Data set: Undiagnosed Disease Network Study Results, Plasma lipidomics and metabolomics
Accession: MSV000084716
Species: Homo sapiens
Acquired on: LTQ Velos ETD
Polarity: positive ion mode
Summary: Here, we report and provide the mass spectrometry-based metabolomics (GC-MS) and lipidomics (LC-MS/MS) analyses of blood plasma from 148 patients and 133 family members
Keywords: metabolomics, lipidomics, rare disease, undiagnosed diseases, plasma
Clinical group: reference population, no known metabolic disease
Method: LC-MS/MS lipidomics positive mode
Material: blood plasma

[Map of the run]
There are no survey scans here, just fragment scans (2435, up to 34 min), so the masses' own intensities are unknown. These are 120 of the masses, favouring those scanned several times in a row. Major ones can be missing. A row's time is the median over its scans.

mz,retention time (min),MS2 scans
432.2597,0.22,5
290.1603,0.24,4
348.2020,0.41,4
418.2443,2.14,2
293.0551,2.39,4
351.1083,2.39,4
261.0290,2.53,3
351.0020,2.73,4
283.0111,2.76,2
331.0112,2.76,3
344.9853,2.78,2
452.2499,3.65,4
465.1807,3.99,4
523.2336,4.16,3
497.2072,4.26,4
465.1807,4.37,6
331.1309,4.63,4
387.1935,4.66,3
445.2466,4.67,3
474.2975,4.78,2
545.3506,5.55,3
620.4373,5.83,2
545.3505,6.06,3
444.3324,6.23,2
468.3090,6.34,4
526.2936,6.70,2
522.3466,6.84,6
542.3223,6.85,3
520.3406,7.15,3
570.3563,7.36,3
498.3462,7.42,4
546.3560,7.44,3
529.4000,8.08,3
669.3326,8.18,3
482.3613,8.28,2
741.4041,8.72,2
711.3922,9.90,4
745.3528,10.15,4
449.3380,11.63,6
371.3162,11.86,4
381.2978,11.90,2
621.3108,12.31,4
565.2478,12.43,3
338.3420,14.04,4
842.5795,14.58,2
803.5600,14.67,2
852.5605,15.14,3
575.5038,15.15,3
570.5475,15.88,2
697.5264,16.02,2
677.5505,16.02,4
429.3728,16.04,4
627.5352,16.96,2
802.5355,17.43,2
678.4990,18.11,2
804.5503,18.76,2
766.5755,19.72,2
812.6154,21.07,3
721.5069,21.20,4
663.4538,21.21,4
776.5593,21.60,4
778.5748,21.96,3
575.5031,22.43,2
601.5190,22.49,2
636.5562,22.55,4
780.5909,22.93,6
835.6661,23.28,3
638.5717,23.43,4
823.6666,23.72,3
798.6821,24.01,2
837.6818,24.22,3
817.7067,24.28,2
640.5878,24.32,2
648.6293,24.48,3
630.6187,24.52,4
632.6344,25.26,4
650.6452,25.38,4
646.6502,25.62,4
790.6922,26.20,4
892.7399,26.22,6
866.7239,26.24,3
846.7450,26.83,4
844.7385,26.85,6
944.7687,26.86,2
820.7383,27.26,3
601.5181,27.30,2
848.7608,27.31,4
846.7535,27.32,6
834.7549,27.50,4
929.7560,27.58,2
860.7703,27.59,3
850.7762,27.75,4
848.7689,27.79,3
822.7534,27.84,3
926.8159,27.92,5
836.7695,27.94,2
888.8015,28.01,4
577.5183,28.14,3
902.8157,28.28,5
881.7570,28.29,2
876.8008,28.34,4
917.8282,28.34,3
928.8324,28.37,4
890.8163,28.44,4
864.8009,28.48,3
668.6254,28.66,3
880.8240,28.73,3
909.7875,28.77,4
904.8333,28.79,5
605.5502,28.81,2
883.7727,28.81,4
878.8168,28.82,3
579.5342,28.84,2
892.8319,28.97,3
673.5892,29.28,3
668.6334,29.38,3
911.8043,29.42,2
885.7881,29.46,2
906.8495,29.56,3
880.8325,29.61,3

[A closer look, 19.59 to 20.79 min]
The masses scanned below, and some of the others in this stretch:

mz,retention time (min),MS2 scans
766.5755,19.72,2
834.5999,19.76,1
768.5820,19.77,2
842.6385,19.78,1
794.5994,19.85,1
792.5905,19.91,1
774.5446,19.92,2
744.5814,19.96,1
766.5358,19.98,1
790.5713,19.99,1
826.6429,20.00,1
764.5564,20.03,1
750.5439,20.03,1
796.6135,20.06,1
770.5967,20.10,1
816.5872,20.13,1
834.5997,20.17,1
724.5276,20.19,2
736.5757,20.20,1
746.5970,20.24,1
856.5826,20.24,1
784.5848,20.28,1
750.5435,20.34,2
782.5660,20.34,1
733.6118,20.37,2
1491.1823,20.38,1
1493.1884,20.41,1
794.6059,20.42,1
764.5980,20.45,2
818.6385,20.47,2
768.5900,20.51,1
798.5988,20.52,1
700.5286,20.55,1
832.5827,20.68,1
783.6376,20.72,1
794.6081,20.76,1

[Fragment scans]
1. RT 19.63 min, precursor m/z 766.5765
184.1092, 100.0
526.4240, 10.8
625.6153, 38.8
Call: Ion formula probably C44H81NO7P+. A better scan would help confirm this.

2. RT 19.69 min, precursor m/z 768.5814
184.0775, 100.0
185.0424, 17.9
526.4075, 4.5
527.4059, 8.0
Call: Ion formula probably C44H81NO7P+. What was isolated is the M+2 isotope of that ion.

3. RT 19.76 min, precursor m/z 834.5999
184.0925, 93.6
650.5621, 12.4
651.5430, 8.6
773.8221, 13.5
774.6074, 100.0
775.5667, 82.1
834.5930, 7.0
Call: Ion formula probably C48H85NO8P+. A better scan would help confirm this.

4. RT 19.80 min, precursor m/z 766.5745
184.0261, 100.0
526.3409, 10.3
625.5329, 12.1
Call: Ion formula probably C44H81NO7P+. Some main peaks are unassigned, so the spectrum may be mixed.

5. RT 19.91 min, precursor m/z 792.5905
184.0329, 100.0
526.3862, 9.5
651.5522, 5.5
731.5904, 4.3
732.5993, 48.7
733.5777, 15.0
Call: Ion formula probably C46H83NO7P+. Some main peaks are unassigned, so the spectrum may be mixed.

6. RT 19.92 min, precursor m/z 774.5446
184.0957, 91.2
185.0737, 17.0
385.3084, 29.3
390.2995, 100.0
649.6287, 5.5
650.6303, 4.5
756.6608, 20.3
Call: Ion formula probably C45H77NO7P+. A better scan would help confirm this.

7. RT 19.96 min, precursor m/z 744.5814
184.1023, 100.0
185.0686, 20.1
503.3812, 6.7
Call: Likely the lipid PC O-34:3 (C42H80NO7P, [M+H]+). What was isolated is the M+2 isotope of that ion.

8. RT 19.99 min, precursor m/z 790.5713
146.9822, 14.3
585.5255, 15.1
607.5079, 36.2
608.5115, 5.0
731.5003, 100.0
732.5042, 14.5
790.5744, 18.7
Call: Ion C44H82NNaO7P+, likely [M+Na]+ of C44H82NO7P; structure open. Class: Glycerophospholipids.

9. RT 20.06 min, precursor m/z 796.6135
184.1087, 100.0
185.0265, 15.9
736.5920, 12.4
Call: A weak lead: PC O-38:5, C46H84NO7P, [M+H]+. What was isolated is the M+2 isotope of that ion.

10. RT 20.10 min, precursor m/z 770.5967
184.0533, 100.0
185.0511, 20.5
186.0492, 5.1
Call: Ion formula probably C47H80NO7+. A better scan would help confirm this.

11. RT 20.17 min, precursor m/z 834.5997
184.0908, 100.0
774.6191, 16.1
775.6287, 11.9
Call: Ion formula probably C48H85NO8P+. Some main peaks are unassigned, so the spectrum may be mixed.

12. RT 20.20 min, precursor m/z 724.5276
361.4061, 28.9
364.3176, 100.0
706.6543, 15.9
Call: Ion formula C41H75NO7P+; adduct and structure open. A better scan would help confirm this.

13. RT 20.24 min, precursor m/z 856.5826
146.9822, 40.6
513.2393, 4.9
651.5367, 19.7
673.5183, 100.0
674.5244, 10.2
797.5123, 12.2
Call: A weak lead: PC 40:6, C48H84NO8P, [M+Na]+.

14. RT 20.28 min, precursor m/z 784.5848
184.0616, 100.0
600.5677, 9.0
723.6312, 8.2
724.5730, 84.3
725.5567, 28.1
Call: Ion formula probably C44H83NO8P+. A better scan would help confirm this.

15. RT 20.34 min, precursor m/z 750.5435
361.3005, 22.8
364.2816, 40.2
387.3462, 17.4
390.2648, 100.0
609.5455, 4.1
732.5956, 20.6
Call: Ion formula probably C43H77NO7P+. Class: Glycerophospholipids. A better scan would help confirm this.

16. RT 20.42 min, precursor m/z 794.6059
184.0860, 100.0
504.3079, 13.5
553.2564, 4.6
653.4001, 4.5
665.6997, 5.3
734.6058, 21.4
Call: Ion C46H85NO7P+, likely [M+H]+ of C46H84NO7P; structure open. A better scan would help confirm this.

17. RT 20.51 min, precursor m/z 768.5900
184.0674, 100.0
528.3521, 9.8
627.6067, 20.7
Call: Ion formula probably C44H83NO7P+. Some main peaks are unassigned, so the spectrum may be mixed.

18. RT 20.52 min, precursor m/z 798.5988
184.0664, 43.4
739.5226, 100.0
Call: Ion formula probably C43H86NNaO8P+.

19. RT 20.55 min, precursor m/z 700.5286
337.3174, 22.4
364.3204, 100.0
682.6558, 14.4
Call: Ion formula probably C39H75NO7P+. Class: Glycerophospholipids. A better scan would help confirm this.

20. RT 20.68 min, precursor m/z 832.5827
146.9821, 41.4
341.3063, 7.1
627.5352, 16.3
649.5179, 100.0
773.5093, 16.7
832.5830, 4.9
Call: Fragments: 773.5093 C43H75NaO8P+, 146.9821 C2H5NaO4P+. A weak lead: PC 38:4, C46H84NO8P, [M+Na]+.

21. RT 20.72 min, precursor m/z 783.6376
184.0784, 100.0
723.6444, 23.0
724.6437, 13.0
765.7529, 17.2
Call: Ion formula probably C45H88N2O6P+. Some main peaks are unassigned, so the spectrum may be mixed.

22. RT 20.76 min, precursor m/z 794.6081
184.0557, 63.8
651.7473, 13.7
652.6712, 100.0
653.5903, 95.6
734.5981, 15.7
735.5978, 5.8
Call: Ion formula probably C46H85NO7P+. A better scan would help confirm this. Some main peaks are unassigned, so the spectrum may be mixed.

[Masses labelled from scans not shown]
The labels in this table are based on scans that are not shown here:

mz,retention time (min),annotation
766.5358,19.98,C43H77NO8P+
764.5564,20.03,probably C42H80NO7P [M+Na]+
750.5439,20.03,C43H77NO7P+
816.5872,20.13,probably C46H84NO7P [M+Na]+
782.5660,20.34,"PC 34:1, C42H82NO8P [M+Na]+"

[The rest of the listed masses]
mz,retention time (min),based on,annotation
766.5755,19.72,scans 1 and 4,tentatively C44H81NO7P+
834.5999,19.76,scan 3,tentatively C48H85NO8P+
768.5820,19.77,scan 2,perhaps an isotope peak of C44H81NO7P+
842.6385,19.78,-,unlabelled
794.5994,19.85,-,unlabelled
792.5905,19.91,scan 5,tentatively C46H83NO7P+ (the spectrum may be mixed)
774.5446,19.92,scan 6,tentatively C45H77NO7P+
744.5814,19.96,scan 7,perhaps an isotope peak of C42H81NO7P+
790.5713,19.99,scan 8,probably C44H82NO7P [M+Na]+
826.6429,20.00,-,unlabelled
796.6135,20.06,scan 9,perhaps an isotope peak of C46H85NO7P+
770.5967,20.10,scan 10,tentatively C47H80NO7+
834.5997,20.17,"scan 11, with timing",probably [M+H]+ of the molecule that gives 856.5826 (tentatively PC 40:6)
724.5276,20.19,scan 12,probably C41H75NO7P+
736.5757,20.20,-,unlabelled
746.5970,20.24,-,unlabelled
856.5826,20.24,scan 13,"tentatively PC 40:6, C48H84NO8P [M+Na]+"
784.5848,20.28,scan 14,tentatively C44H83NO8P+
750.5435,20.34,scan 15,tentatively C43H77NO7P+
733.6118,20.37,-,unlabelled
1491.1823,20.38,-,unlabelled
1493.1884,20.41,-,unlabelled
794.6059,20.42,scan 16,probably C46H84NO7P [M+H]+
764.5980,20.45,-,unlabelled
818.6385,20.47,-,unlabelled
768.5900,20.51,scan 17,tentatively C44H83NO7P+ (the spectrum may be mixed)
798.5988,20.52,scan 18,tentatively C43H86NNaO8P+
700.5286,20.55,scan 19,tentatively C39H75NO7P+
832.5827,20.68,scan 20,"tentatively PC 38:4, C46H84NO8P [M+Na]+"
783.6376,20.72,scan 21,tentatively C45H88N2O6P+ (the spectrum may be mixed)
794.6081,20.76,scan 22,tentatively C46H85NO7P+ (the spectrum may be mixed)

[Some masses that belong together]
- At 20.24 min, 2 masses probably come from one molecule, tentatively PC 40:6 (C48H84NO8P): 856.5826 [M+Na]+ and 834.5997 [M+H]+.